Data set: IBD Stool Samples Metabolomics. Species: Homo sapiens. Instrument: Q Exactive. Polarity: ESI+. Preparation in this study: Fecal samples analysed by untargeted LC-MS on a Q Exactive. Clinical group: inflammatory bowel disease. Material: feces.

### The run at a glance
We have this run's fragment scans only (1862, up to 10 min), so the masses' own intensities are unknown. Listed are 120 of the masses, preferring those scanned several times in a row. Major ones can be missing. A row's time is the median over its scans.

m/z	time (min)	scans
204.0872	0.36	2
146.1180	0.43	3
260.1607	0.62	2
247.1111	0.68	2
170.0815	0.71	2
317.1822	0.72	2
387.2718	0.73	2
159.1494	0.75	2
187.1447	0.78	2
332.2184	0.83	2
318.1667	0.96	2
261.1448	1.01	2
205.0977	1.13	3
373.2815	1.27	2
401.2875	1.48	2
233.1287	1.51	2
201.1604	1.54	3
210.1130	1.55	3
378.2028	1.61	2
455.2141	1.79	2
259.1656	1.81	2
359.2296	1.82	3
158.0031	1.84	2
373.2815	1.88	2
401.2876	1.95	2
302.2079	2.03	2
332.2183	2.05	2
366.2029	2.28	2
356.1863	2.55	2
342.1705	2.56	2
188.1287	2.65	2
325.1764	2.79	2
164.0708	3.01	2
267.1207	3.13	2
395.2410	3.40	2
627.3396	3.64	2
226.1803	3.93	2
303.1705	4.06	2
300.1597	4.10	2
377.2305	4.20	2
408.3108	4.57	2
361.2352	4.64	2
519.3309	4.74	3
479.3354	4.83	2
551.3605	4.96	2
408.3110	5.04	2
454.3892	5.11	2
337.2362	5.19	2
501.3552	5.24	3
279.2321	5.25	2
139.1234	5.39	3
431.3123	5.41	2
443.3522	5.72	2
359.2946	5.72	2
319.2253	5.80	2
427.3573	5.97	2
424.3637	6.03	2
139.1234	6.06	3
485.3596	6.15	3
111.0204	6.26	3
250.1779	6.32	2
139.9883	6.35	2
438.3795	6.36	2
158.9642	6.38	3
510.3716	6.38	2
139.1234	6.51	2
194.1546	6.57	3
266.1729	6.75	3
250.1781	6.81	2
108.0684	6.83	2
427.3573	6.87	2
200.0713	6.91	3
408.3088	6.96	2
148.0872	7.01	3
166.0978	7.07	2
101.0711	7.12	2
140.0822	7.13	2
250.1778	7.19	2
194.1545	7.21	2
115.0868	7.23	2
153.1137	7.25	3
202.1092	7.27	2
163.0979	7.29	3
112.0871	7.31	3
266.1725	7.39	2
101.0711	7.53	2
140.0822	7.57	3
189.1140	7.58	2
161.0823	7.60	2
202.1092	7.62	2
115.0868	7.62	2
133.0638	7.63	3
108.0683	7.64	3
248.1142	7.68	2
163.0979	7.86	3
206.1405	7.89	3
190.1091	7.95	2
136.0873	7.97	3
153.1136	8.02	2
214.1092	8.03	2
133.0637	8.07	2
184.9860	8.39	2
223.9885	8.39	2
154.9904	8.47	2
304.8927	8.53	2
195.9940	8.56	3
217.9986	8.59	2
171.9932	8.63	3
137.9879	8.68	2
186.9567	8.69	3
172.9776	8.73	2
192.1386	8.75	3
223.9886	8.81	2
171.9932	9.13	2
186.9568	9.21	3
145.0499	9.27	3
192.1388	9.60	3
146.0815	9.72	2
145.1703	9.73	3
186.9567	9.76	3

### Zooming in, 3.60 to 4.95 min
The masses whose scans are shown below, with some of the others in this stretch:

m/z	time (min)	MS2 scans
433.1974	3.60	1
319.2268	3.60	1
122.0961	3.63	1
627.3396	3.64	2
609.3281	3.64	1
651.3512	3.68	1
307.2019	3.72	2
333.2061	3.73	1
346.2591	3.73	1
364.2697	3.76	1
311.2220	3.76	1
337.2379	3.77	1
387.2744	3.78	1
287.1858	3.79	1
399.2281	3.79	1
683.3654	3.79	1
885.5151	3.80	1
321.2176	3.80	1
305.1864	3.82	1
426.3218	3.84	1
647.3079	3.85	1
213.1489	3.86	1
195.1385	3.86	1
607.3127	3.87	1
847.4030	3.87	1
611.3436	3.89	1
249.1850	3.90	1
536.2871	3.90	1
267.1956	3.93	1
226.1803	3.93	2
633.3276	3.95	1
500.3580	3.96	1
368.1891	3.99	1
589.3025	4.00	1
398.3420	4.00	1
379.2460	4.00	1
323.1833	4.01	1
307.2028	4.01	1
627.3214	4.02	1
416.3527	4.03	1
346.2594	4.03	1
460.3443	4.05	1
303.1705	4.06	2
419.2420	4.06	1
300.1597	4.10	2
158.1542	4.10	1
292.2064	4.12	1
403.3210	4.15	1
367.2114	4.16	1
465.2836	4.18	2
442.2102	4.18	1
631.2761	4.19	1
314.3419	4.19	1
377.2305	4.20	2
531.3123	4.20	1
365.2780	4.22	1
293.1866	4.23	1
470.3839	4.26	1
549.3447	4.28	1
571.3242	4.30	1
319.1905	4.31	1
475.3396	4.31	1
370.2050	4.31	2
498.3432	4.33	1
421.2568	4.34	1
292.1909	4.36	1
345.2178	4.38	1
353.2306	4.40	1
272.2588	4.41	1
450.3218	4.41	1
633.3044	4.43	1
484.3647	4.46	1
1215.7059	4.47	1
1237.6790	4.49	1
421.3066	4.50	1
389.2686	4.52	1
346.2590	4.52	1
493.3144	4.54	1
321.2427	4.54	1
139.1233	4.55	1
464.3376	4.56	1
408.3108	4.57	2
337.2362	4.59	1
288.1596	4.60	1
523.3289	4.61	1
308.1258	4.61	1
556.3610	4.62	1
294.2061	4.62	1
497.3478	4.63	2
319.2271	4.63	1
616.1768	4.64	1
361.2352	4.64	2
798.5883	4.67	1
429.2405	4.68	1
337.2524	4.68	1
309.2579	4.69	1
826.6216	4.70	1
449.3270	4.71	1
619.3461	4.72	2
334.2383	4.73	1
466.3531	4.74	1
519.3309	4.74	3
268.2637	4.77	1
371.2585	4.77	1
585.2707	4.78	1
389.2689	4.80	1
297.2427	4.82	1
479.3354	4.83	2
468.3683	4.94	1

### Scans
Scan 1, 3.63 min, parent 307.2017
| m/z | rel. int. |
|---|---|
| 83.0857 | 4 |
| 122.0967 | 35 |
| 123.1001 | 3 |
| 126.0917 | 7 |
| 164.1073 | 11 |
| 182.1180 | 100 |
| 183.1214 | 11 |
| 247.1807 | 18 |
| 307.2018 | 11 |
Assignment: Best ion formula, uncertain: C17H27N2O3+.
Peak formulas, by exact mass:
- 83.0857: C6H11+
- 122.0967: C8H12N+
- 126.0917: C7H12NO+
- 164.1073: C10H14NO+
- 182.1180: C10H16NO2+
- 247.1807: C15H23N2O+ (loss of C2H4O2)
- 307.2018: precursor

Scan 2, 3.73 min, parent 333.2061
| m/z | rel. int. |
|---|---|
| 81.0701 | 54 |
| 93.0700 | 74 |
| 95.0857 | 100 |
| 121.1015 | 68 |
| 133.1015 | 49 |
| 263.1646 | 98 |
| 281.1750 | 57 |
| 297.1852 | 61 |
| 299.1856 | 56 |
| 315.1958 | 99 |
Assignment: The ion is C20H29O4+.
Peak formulas, by exact mass:
- 81.0701: C6H9+
- 93.0700: C7H9+
- 95.0857: C7H11+
- 121.1015: C9H13+
- 133.1015: C10H13+
- 263.1646: C16H23O3+ (loss of C4H6O)
- 281.1750: C16H25O4+ (loss of C4H4)
- 297.1852: C20H25O2+ (loss of 2 H2O)
- 315.1958: C20H27O3+ (loss of H2O)

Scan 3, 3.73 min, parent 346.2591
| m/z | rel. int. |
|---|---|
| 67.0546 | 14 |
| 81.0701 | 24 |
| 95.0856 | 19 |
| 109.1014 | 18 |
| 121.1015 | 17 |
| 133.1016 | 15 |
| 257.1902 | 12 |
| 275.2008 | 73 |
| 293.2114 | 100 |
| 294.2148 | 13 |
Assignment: Tentatively the lipid FA 18:2;O3 (C18H32O5, [M+NH4]+).
Peak formulas, by exact mass:
- 67.0546: C5H7+
- 81.0701: C6H9+
- 95.0856: C7H11+
- 109.1014: C8H13+
- 121.1015: C9H13+
- 133.1016: C10H13+
- 257.1902: C18H25O+
- 275.2008: C18H27O2+
- 293.2114: C18H29O3+ (loss of 2 H2O + NH3)

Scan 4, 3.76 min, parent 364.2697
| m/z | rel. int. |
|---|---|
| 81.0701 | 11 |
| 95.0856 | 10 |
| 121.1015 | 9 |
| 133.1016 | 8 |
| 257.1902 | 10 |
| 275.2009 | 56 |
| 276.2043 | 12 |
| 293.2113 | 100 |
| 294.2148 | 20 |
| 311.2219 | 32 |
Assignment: C18H38NO6+; most likely C18H34O6 as [M+NH4]+. No structure assigned.
Peak formulas, by exact mass:
- 81.0701: C6H9+
- 95.0856: C7H11+
- 121.1015: C9H13+
- 133.1016: C10H13+
- 275.2009: C18H27O2+
- 293.2113: C18H29O3+
- 311.2219: C18H31O4+ (loss of 2 H2O + NH3)
Ranked candidates for C18H34O6 [M+NH4]+:
- Phloionic acid, O=C(O)CCCCCCCC(O)C(O)CCCCCCCC(=O)O, p=0.46
- something else, p=0.54

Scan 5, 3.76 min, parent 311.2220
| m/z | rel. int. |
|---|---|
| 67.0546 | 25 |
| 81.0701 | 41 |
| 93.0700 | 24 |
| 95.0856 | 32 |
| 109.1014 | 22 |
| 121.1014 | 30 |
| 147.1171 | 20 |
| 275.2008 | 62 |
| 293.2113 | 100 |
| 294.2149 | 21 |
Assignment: Elutes with scan 3, and the two masses fit one molecule, C18H32O5, as [M+NH4]+ there and [M+H-H2O]+ here. That would make the ion C18H31O4+.
Peak formulas, by exact mass:
- 67.0546: C5H7+
- 81.0701: C6H9+
- 93.0700: C7H9+
- 95.0856: C7H11+
- 109.1014: C8H13+
- 121.1014: C9H13+
- 147.1171: C11H15+
- 275.2008: C18H27O2+ (loss of 2 H2O)
- 293.2113: C18H29O3+ (loss of H2O)

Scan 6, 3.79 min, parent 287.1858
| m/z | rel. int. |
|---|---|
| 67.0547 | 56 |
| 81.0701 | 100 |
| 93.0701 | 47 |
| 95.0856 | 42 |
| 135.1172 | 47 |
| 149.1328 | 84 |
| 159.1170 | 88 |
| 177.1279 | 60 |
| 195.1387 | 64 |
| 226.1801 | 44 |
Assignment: The ion is C15H27O5+.
Peak formulas, by exact mass:
- 67.0547: C5H7+
- 81.0701: C6H9+
- 93.0701: C7H9+
- 95.0856: C7H11+
- 135.1172: C10H15+
- 149.1328: C11H17+
- 159.1170: C12H15+
- 177.1279: C12H17O+
- 195.1387: C12H19O2+ (loss of C3H8O3)

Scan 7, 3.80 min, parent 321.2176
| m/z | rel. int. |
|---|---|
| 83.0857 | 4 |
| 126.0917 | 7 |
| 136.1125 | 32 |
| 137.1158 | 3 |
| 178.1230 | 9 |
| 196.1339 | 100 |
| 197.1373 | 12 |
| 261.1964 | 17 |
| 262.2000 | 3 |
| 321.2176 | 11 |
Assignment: Best ion formula, uncertain: C18H29N2O3+.
Peak formulas, by exact mass:
- 126.0917: C7H12NO+
- 136.1125: C9H14N+
- 178.1230: C11H16NO+
- 196.1339: C11H18NO2+
- 261.1964: C16H25N2O+ (loss of C2H4O2)
- 321.2176: precursor

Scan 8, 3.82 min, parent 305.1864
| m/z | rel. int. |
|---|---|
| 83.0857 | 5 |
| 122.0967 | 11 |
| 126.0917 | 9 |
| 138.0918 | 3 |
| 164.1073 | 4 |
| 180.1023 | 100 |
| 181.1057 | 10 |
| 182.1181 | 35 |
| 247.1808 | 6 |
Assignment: Best formula C17H24N2O3 as [M+H]+; not identified further.
Peak formulas, by exact mass:
- 83.0857: C6H11+
- 122.0967: C8H12N+
- 126.0917: C7H12NO+
- 180.1023: C10H14NO2+
- 182.1181: C10H16NO2+
- 247.1808: C15H23N2O+ (loss of C2H2O2)

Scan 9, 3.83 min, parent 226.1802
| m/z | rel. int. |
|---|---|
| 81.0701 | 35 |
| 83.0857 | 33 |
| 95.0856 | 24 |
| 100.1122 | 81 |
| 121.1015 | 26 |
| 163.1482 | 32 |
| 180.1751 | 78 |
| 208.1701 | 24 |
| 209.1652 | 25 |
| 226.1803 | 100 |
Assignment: The ion is C13H24NO2+.
Peak formulas, by exact mass:
- 81.0701: C6H9+
- 83.0857: C6H11+
- 95.0856: C7H11+
- 100.1122: C6H14N+
- 121.1015: C9H13+
- 163.1482: C12H19+ (loss of CH5NO2)
- 180.1751: C12H22N+ (loss of CH2O2)
- 208.1701: C13H22NO+ (loss of H2O)
- 226.1803: precursor

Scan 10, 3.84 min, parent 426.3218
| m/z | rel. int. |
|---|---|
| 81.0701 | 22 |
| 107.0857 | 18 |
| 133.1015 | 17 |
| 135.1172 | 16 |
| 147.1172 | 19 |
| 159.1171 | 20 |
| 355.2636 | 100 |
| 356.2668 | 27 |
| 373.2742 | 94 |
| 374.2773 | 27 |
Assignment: The ion is C24H44NO5+.
Peak formulas, by exact mass:
- 81.0701: C6H9+
- 107.0857: C8H11+
- 133.1015: C10H13+
- 135.1172: C10H15+
- 147.1172: C11H15+
- 159.1171: C12H15+
- 355.2636: C24H35O2+
- 373.2742: C24H37O3+ (loss of 2 H2O + NH3)

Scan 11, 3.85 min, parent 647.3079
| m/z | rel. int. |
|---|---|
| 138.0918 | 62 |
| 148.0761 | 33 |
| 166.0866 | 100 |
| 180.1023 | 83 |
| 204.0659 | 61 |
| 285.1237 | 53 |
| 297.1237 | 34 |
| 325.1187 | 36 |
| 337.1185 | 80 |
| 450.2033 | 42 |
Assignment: C35H43N4O8+; most likely C35H42N4O8 as [M+H]+. No structure assigned.
Peak formulas, by exact mass:
- 138.0918: C8H12NO+
- 148.0761: C9H10NO+
- 166.0866: C9H12NO2+
- 180.1023: C10H14NO2+
- 204.0659: C11H10NO3+
- 285.1237: C16H17N2O3+
- 297.1237: C17H17N2O3+
- 325.1187: C18H17N2O4+
- 337.1185: C19H17N2O4+
- 450.2033: C25H28N3O5+
Ranked candidates for C35H42N4O8 [M+H]+:
- CCC1=C(C)C(Cc2[nH]c(C3c4[nH]c(Cc5[nH]c(C=O)c(C)c5CCO)c(C)c4C(=O)C3C(=O)OC)c(CCC(=O)O)c2C)NC1=O (in silico), p=0.13
- C=CC1=C(C)C(Cc2[nH]c(C3c4[nH]c(CC5(CO)NC(=O)C(C)=C5CC)c(C)c4C(=O)C3C(=O)OC)c(CCC(=O)O)c2C)NC1=O, p=0.06
- something else, p=0.81

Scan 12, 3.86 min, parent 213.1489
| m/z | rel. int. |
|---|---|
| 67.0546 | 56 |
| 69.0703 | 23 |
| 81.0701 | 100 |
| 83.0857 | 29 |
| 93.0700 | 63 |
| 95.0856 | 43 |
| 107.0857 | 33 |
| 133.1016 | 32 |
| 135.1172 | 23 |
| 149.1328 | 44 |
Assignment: The ion is C12H21O3+.
Peak formulas, by exact mass:
- 67.0546: C5H7+
- 69.0703: C5H9+
- 81.0701: C6H9+
- 83.0857: C6H11+
- 93.0700: C7H9+
- 95.0856: C7H11+
- 107.0857: C8H11+
- 133.1016: C10H13+
- 135.1172: C10H15+ (loss of C2H6O3)
- 149.1328: C11H17+ (loss of CH2O2 + H2O)

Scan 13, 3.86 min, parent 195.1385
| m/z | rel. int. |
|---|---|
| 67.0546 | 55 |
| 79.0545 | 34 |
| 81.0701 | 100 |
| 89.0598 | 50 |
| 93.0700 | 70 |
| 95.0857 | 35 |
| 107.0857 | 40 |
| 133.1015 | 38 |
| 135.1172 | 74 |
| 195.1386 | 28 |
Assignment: The ion is C12H19O2+.
Peak formulas, by exact mass:
- 67.0546: C5H7+
- 79.0545: C6H7+
- 81.0701: C6H9+
- 93.0700: C7H9+
- 95.0857: C7H11+
- 107.0857: C8H11+ (loss of C4H8O2)
- 133.1015: C10H13+ (loss of C2H6O2)
- 135.1172: C10H15+ (loss of C2H4O2)
- 195.1386: precursor

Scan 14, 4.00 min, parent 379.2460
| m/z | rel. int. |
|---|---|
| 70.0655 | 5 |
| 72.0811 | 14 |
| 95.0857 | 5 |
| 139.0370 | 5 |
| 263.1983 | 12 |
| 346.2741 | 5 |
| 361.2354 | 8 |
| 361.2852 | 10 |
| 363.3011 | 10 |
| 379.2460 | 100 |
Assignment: Neutral losses: H2O to 361.2354. Low-mass fragments fit 95.0857 C7H11+, 72.0811 C4H10N+, 70.0655 C4H8N+. Possible markers: 70.0655 (proline immonium). No confident formula. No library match.

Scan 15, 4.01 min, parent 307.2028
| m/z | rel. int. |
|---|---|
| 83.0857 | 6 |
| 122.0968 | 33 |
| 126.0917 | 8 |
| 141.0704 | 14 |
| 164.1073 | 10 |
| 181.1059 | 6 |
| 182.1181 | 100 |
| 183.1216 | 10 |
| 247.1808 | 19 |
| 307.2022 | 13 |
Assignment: Best ion formula, uncertain: C17H27N2O3+. A better scan would help confirm this.
Peak formulas, by exact mass:
- 83.0857: C6H11+
- 122.0968: C8H12N+
- 126.0917: C7H12NO+
- 141.0704: C11H9+
- 164.1073: C10H14NO+
- 182.1181: C10H16NO2+
- 247.1808: C15H23N2O+ (loss of C2H4O2)
- 307.2022: precursor

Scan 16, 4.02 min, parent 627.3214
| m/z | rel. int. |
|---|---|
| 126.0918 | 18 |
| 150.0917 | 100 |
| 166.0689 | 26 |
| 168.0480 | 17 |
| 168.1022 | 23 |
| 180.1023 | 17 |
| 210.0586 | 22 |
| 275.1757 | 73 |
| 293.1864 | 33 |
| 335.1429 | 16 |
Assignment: Best ion formula, uncertain: C33H47N4O6S+.
Peak formulas, by exact mass:
- 126.0918: C7H12NO+
- 150.0917: C9H12NO+
- 166.0689: C9H12NS+
- 168.0480: C8H10NOS+
- 168.1022: C9H14NO2+
- 180.1023: C10H14NO2+
- 210.0586: C10H12NO2S+
- 275.1757: C16H23N2O2+
- 293.1864: C16H25N2O3+

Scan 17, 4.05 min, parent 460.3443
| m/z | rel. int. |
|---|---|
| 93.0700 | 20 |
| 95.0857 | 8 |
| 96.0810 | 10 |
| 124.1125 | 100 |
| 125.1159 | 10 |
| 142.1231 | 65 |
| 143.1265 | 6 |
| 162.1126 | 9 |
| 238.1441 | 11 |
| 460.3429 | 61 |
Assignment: Best ion formula, uncertain: C28H46NO4+. A better scan would help confirm this.
Peak formulas, by exact mass:
- 93.0700: C7H9+
- 95.0857: C7H11+
- 96.0810: C6H10N+
- 124.1125: C8H14N+
- 142.1231: C8H16NO+
- 162.1126: C7H16NO3+
- 238.1441: C13H20NO3+
- 460.3429: precursor

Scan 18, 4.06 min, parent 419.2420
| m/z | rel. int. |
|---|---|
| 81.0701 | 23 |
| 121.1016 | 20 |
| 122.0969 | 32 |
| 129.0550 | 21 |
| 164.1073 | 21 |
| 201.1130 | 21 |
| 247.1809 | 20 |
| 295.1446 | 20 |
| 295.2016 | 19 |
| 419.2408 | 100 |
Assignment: Low-mass fragments fit 164.1073 C10H14NO+, 129.0550 C6H9O3+, 122.0969 C8H12N+, 121.1016 C9H13+, 81.0701 C6H9+. No confident formula. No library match.

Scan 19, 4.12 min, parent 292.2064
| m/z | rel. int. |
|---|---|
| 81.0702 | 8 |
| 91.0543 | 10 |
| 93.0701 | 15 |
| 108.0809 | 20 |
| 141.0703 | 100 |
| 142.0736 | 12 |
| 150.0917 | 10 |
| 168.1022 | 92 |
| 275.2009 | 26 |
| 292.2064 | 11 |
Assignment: Tentatively Terbinafine, CN(CC=CC#CC(C)(C)C)Cc1cccc2ccccc12 (C21H25N, [M+H]+).
Peak formulas, by exact mass:
- 81.0702: C6H9+
- 91.0543: C7H7+
- 93.0701: C7H9+
- 108.0809: C7H10N+
- 141.0703: C11H9+
- 292.2064: precursor
Ranked candidates for C21H25N [M+H]+:
- Terbinafine, CN(CC=CC#CC(C)(C)C)Cc1cccc2ccccc12, p=0.56
- CN(CC=CC#CC(C)(C)C)Cc1ccc2ccccc2c1, p=0.05
- something else, p=0.39

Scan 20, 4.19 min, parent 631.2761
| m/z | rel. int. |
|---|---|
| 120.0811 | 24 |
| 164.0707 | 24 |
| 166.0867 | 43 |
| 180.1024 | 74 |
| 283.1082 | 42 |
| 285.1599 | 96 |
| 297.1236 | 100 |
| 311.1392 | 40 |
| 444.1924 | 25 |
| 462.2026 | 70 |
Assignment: Low-mass fragments fit 120.0811 C8H10N+. Possible markers: 120.0811 (phenylalanine immonium). No confident formula. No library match.

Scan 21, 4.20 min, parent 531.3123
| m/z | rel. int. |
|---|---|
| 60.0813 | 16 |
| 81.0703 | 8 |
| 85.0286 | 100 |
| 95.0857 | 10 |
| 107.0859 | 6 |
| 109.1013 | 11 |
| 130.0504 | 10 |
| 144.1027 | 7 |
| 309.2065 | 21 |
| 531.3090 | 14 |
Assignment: Low-mass fragments fit 144.1027 C7H14NO2+, 130.0504 C5H8NO3+, 109.1013 C8H13+, 107.0859 C8H11+, 95.0857 C7H11+, 85.0286 C4H5O2+, 81.0703 C6H9+, 60.0813 C3H10N+. Possible markers: 85.0286 (the acylcarnitine marker). No confident formula. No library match.

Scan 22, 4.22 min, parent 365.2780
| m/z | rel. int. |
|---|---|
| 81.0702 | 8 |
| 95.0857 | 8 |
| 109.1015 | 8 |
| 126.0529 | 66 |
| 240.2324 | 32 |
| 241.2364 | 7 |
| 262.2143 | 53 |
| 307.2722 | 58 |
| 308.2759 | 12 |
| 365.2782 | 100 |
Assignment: Likely Lauramidopropyl betaine, CCCCCCCCCCCC(=O)NCCC[N+](C)(C)CC(=O)[O-] or a close isomer (C19H38N2O3, [M+Na]+).
Peak formulas, by exact mass:
- 81.0702: C6H9+
- 95.0857: C7H11+
- 109.1015: C8H13+
- 126.0529: C4H9NNaO2+
- 240.2324: C15H30NO+
- 262.2143: C15H29NNaO+
- 307.2722: C17H36N2NaO+ (loss of C2H2O2)
- 365.2782: precursor

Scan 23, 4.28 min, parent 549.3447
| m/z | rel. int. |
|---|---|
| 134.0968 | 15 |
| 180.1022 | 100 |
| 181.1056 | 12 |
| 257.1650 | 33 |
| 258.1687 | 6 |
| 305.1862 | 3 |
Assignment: Low-mass fragments fit 134.0968 C9H12N+. Candidate ion formulas, none certain: C32H45N4O4+, score 0.09. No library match.

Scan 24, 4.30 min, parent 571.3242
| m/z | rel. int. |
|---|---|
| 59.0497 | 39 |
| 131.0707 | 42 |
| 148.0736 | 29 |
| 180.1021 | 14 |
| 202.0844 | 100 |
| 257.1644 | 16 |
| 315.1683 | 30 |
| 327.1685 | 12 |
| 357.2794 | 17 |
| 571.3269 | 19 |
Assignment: Low-mass fragments fit 131.0707 C6H11O3+, 59.0497 C3H7O+. No confident formula. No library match.

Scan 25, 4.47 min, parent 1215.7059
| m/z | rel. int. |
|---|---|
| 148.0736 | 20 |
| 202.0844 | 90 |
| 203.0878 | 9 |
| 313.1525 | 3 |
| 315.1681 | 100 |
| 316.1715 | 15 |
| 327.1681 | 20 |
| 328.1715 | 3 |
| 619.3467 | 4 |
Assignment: Best ion formula, uncertain: C66H96N8NaO12+. Likely class: Tetrapyrroles and derivatives.
Peak formulas, by exact mass:
- 148.0736: C7H11NNaO+

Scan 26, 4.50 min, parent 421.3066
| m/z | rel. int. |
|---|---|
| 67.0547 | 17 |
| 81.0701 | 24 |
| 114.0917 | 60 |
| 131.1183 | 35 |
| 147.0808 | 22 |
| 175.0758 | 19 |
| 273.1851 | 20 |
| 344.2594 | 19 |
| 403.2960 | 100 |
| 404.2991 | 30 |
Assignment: C24H41N2O4+; most likely C24H40N2O4 as [M+H]+. No structure assigned.
Peak formulas, by exact mass:
- 67.0547: C5H7+
- 81.0701: C6H9+
- 114.0917: C6H12NO+
- 131.1183: C6H15N2O+
- 147.0808: C10H11O+
- 175.0758: C11H11O2+
- 273.1851: C18H25O2+
- 344.2594: C22H34NO2+ (loss of C2H7NO2)
- 403.2960: C24H39N2O3+ (loss of H2O)

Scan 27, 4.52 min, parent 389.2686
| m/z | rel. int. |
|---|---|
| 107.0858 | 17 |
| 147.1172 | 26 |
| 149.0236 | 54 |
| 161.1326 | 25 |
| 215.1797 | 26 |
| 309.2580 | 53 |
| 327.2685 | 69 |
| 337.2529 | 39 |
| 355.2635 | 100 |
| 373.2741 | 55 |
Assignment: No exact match. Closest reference: methyl (3alpha)-3-hydroxy-12-oxocholan-24-oate, COC(=O)CCC(C)C1CCC2C3CCC4CC(O)CCC4(C)C3CC(=O)C12C ([M+H]+ 405.2999), shifted by -16.0313 (-CH4). (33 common, 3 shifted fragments) Likely C24H36O4, observed as [M+H]+. The link is tentative.
Peak formulas, by exact mass:
- 107.0858: C8H11+
- 147.1172: C11H15+
- 161.1326: C12H17+
- 215.1797: C16H23+
- 309.2580: C23H33+ (loss of CH4O4)
- 327.2685: C23H35O+ (loss of CH2O3)

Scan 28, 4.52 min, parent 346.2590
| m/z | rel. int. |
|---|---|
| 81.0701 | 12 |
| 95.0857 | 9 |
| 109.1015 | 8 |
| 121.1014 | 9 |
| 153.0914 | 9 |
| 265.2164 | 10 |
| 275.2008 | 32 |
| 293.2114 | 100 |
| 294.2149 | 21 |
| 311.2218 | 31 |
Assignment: C18H36NO5+; most likely C18H32O5 as [M+NH4]+. No structure assigned. Likely class: Fatty Acyls.
Peak formulas, by exact mass:
- 81.0701: C6H9+
- 95.0857: C7H11+
- 109.1015: C8H13+
- 121.1014: C9H13+
- 153.0914: C9H13O2+
- 265.2164: C17H29O2+
- 275.2008: C18H27O2+
- 293.2114: C18H29O3+ (loss of 2 H2O + NH3)
- 311.2218: C18H31O4+ (loss of H2O + NH3)

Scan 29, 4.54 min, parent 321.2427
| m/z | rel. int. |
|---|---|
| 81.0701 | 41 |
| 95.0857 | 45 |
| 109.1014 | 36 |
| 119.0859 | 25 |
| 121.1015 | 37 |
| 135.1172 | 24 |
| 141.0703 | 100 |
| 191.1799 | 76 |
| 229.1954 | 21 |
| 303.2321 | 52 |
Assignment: The ion is C20H33O3+.
Peak formulas, by exact mass:
- 81.0701: C6H9+
- 95.0857: C7H11+
- 109.1014: C8H13+
- 119.0859: C9H11+
- 121.1015: C9H13+
- 135.1172: C10H15+
- 141.0703: C11H9+
- 191.1799: C14H23+
- 229.1954: C17H25+ (loss of C3H8O3)
- 303.2321: C20H31O2+ (loss of H2O)

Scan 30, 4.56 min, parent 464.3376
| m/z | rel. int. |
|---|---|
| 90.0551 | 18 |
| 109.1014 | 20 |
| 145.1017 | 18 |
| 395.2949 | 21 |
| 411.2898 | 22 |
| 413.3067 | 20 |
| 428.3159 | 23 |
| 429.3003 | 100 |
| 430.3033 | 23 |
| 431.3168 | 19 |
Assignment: Best ion formula, uncertain: C27H46NO5+.
Peak formulas, by exact mass:
- 90.0551: C3H8NO2+
- 109.1014: C8H13+
- 145.1017: C11H13+
- 411.2898: C27H39O3+ (loss of 2 H2O + NH3)
- 428.3159: C27H42NO3+ (loss of 2 H2O)
- 429.3003: C27H41O4+ (loss of H2O + NH3)

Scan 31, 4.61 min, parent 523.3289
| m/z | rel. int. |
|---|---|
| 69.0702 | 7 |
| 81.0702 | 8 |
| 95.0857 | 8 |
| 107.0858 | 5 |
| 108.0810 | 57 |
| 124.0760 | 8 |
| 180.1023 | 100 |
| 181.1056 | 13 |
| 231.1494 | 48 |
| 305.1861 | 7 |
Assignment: Low-mass fragments fit 124.0760 C7H10NO+, 108.0810 C7H10N+, 107.0858 C8H11+, 95.0857 C7H11+, 81.0702 C6H9+, 69.0702 C5H9+. Candidate ion formulas, none certain: C30H43N4O4+, score 0.14. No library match.

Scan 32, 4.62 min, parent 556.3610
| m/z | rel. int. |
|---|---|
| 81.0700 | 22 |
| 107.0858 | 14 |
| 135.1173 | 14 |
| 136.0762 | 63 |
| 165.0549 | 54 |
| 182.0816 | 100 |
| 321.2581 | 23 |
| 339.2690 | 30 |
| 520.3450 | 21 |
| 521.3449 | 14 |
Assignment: Tyr-DCA, CC(CCC(=O)NC(Cc1ccc(O)cc1)C(=O)O)C1CCC2C3CCC4CC(O)CCC4(C)C3CC(O)C12C or a close isomer (C33H49NO6, [M+H]+).
Peak formulas, by exact mass:
- 81.0700: C6H9+
- 107.0858: C8H11+
- 135.1173: C10H15+
- 136.0762: C8H10NO+
- 165.0549: C9H9O3+
- 182.0816: C9H12NO3+
- 321.2581: C24H33+
- 339.2690: C24H35O+
- 520.3450: C33H46NO4+ (loss of 2 H2O)
Ranked candidates for C33H49NO6 [M+H]+:
- Tyr-DCA, CC(CCC(=O)NC(Cc1ccc(O)cc1)C(=O)O)C1CCC2C3CCC4CC(O)CCC4(C)C3CC(O)C12C, p=0.43
- Tyr-CDCA, CC(CCC(=O)NC(Cc1ccc(O)cc1)C(=O)O)C1CCC2C3C(O)CC4CC(O)CCC4(C)C3CCC12C, p=0.08
- something else, p=0.49

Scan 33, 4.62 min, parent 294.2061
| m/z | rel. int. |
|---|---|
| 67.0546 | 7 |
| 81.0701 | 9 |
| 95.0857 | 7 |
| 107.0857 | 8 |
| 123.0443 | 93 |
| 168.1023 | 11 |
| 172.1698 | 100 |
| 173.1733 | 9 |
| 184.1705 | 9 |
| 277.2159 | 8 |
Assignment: C17H28NO3+; most likely C17H27NO3 as [M+H]+. No structure assigned.
Peak formulas, by exact mass:
- 67.0546: C5H7+
- 81.0701: C6H9+
- 95.0857: C7H11+
- 107.0857: C8H11+
- 123.0443: C7H7O2+
- 168.1023: C9H14NO2+
- 172.1698: C10H22NO+
- 184.1705: C11H22NO+

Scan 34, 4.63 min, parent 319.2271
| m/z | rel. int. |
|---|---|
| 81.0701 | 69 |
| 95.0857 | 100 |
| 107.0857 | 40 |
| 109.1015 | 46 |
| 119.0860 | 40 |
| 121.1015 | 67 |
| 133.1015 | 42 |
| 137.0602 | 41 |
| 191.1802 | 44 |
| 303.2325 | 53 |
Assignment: The ion is C20H31O3+.
Peak formulas, by exact mass:
- 81.0701: C6H9+
- 95.0857: C7H11+
- 107.0857: C8H11+
- 109.1015: C8H13+
- 119.0860: C9H11+
- 121.1015: C9H13+
- 133.1015: C10H13+
- 137.0602: C8H9O2+
- 191.1802: C14H23+

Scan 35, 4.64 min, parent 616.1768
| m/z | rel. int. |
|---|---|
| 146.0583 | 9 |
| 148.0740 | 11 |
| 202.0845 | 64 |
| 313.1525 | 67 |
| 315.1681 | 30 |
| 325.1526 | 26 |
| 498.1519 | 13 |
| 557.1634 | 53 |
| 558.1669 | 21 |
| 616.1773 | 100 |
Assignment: No confident formula. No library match.

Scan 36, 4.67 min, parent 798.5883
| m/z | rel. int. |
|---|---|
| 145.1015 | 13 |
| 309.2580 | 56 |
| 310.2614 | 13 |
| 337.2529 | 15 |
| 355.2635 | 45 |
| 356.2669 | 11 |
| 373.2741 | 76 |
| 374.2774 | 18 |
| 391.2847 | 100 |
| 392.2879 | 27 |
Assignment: The ion is C48H80NO8+. This ion alone may not settle the call.
Peak formulas, by exact mass:
- 145.1015: C11H13+
- 309.2580: C23H33+
- 337.2529: C24H33O+
- 355.2635: C24H35O2+
- 373.2741: C24H37O3+
- 391.2847: C24H39O4+

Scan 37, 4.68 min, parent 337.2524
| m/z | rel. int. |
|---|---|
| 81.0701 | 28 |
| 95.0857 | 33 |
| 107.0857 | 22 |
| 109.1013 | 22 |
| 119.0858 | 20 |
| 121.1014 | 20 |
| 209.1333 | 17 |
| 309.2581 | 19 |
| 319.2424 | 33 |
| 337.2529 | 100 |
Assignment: Best ion formula, uncertain: C24H33O+.
Peak formulas, by exact mass:
- 81.0701: C6H9+
- 95.0857: C7H11+
- 107.0857: C8H11+
- 109.1013: C8H13+
- 119.0858: C9H11+
- 121.1014: C9H13+
- 209.1333: C16H17+
- 309.2581: C23H33+ (loss of CO)
- 319.2424: C24H31+ (loss of H2O)
- 337.2529: precursor

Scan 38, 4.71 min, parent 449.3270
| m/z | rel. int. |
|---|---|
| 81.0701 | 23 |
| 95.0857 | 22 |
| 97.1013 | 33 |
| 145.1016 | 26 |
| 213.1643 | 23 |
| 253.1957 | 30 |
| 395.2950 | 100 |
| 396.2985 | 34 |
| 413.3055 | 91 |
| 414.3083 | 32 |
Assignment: The ion is C27H45O5+.
Peak formulas, by exact mass:
- 81.0701: C6H9+
- 95.0857: C7H11+
- 97.1013: C7H13+
- 145.1016: C11H13+
- 213.1643: C16H21+
- 395.2950: C27H39O2+ (loss of 3 H2O)
- 413.3055: C27H41O3+ (loss of 2 H2O)

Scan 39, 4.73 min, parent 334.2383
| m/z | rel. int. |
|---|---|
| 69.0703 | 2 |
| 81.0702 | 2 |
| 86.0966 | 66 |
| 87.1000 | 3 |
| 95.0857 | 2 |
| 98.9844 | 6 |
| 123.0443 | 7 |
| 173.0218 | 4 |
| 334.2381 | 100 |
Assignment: C20H32NO3+; most likely C20H31NO3 as [M+H]+. No structure assigned.
Peak formulas, by exact mass:
- 86.0966: C5H12N+
- 123.0443: C7H7O2+
- 334.2381: precursor
Ranked candidates for C20H31NO3 [M+H]+:
- O=C(CCCCCCCCc1ccc(O)c(O)c1)N1CCCCC1 (in silico), p=0.22
- something else, p=0.78

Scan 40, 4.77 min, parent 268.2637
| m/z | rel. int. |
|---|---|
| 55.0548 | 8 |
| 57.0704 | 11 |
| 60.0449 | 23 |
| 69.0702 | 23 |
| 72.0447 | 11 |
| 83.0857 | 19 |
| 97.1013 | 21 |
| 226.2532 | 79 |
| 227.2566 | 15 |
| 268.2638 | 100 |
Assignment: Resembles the [M+H-H2O]+ spectrum of N-(10-hydroxy-10-methylundecyl)acetamide (CC(=O)NCCCCCCCCCC(C)(C)O, m/z 226.2165); the precursor differs by +C3H6. (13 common, 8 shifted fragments) Ion formula C17H34NO+. Treat the relationship as a lead only.
Peak formulas, by exact mass:
- 55.0548: C4H7+
- 57.0704: C4H9+
- 60.0449: C2H6NO+
- 69.0702: C5H9+
- 72.0447: C3H6NO+
- 83.0857: C6H11+
- 97.1013: C7H13+
- 226.2532: C15H32N+ (loss of C2H2O)
- 268.2638: precursor

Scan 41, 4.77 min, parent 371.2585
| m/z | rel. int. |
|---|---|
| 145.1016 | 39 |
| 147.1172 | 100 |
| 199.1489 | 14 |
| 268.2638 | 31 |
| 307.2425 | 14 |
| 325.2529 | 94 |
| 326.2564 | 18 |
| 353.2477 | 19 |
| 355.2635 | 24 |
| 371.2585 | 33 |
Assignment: The ion is C24H35O3+.
Peak formulas, by exact mass:
- 145.1016: C11H13+
- 147.1172: C11H15+
- 199.1489: C15H19+
- 307.2425: C23H31+ (loss of CH2O2 + H2O)
- 325.2529: C23H33O+ (loss of CH2O2)
- 353.2477: C24H33O2+ (loss of H2O)
- 371.2585: precursor

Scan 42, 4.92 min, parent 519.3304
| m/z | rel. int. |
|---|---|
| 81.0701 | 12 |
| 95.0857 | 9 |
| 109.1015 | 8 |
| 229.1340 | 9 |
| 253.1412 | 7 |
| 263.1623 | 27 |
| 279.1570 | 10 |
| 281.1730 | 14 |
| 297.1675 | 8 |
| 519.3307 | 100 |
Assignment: Best ion formula, uncertain: C28H48NaO7+. This ion alone may not settle the call.
Peak formulas, by exact mass:
- 81.0701: C6H9+
- 95.0857: C7H11+
- 109.1015: C8H13+
- 253.1412: C12H22NaO4+
- 263.1623: C14H24NaO3+
- 279.1570: C14H24NaO4+
- 281.1730: C14H26NaO4+
- 297.1675: C14H26NaO5+
- 519.3307: precursor

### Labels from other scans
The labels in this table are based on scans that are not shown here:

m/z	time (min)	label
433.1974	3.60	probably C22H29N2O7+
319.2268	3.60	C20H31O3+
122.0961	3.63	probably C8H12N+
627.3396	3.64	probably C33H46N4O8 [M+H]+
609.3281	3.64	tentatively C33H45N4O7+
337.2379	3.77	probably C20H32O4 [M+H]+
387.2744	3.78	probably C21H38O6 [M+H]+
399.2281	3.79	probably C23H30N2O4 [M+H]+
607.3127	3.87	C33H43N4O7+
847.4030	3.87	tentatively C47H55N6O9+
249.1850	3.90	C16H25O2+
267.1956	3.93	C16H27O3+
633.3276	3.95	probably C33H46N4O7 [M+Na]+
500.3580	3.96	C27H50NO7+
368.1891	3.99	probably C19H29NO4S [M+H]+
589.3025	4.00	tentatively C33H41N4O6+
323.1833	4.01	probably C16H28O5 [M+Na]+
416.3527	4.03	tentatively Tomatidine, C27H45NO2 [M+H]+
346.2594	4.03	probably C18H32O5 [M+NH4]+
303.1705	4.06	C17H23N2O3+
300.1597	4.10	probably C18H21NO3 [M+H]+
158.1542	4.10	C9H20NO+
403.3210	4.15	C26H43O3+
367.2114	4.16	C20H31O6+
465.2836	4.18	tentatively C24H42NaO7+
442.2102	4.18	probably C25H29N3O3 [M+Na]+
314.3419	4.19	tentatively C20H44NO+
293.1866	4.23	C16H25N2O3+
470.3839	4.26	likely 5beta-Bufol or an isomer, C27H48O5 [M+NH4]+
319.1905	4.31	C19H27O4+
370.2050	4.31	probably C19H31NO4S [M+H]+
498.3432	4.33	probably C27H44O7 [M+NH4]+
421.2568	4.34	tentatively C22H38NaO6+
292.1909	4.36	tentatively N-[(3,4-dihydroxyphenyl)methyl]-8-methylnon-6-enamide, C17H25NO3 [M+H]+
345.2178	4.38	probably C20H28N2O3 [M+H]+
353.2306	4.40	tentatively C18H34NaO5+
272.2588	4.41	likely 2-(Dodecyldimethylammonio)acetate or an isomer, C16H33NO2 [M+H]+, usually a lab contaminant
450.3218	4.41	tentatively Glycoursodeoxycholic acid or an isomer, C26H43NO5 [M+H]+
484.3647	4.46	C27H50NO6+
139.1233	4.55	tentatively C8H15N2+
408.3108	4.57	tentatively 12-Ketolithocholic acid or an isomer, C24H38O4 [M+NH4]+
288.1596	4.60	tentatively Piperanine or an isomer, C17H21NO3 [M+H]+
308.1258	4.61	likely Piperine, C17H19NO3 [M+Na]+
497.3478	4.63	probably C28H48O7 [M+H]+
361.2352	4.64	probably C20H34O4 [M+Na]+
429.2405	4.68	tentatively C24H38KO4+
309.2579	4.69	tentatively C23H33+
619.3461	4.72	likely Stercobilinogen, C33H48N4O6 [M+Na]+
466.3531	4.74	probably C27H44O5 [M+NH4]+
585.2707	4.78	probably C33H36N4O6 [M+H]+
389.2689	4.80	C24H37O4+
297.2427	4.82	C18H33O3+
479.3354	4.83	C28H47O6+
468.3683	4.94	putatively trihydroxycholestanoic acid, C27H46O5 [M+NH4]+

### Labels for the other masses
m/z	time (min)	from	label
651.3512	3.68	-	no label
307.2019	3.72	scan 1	tentatively C17H27N2O3+
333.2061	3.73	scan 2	C20H29O4+
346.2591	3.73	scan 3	tentatively FA 18:2;O3, C18H32O5 [M+NH4]+
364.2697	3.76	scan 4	probably C18H34O6 [M+NH4]+
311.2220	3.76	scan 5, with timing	probably [M+H-H2O]+ of the molecule that gives 346.2591 (tentatively FA 18:2;O3)
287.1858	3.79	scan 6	C15H27O5+
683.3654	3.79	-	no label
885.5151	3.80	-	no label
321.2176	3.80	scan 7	tentatively C18H29N2O3+
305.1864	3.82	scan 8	probably C17H24N2O3 [M+H]+
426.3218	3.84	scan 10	C24H44NO5+
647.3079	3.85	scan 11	probably C35H42N4O8 [M+H]+
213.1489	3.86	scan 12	C12H21O3+
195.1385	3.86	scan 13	C12H19O2+
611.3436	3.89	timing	probably [M+H]+ of the molecule that gives 633.3276 (C33H46N4O7)
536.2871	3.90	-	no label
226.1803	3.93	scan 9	C13H24NO2+
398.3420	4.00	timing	probably [M+H-H2O]+ of the molecule that gives 416.3527 (tentatively Tomatidine)
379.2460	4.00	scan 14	no label
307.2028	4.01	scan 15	tentatively C17H27N2O3+
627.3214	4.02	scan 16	tentatively C33H47N4O6S+
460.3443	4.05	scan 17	tentatively C28H46NO4+
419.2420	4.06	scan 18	no label
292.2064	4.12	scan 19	tentatively Terbinafine, C21H25N [M+H]+
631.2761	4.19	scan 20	no label
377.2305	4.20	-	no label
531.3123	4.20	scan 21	no label
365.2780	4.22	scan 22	likely Lauramidopropyl betaine or an isomer, C19H38N2O3 [M+Na]+, usually a lab contaminant
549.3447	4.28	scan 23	no label
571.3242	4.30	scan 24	no label
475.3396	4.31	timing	probably [M+Na]+ of the molecule that gives 470.3839 (likely 5beta-Bufol or an isomer)
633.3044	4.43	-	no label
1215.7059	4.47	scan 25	tentatively C66H96N8NaO12+
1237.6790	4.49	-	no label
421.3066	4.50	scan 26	probably C24H40N2O4 [M+H]+
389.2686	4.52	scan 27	probably C24H36O4 [M+H]+
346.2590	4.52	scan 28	probably C18H32O5 [M+NH4]+
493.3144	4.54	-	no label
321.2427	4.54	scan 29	C20H33O3+
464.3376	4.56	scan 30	tentatively C27H46NO5+
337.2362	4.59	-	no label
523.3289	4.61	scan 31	no label
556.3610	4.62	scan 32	Tyr-DCA or an isomer, C33H49NO6 [M+H]+
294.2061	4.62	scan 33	probably C17H27NO3 [M+H]+
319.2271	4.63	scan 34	C20H31O3+
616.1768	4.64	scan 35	no label
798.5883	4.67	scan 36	probably C48H80NO8+
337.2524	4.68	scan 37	tentatively C24H33O+
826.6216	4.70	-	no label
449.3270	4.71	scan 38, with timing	probably [M+H]+ of the molecule that gives 466.3531 (C27H44O5)
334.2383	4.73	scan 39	probably C20H31NO3 [M+H]+
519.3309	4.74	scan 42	tentatively C28H48NaO7+
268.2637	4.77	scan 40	C17H34NO+
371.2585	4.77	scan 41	C24H35O3+

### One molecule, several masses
- At 3.73 min, 2 masses probably come from one molecule, tentatively FA 18:2;O3 (C18H32O5): 346.2591 [M+NH4]+ and 311.2220 [M+H-H2O]+.
- At 3.95 min, 2 masses probably come from one molecule, C33H46N4O7: 633.3276 [M+Na]+ and 611.3436 [M+H]+.
- At 4.03 min, 2 masses probably come from one molecule, tentatively Tomatidine (C27H45NO2): 416.3527 [M+H]+ and 398.3420 [M+H-H2O]+.
- At 4.26 min, 2 masses probably come from one molecule, likely 5beta-Bufol or an isomer (C27H48O5): 470.3839 [M+NH4]+ and 475.3396 [M+Na]+.
- At 4.74 min, 2 masses probably come from one molecule, C27H44O5: 466.3531 [M+NH4]+ and 449.3270 [M+H]+.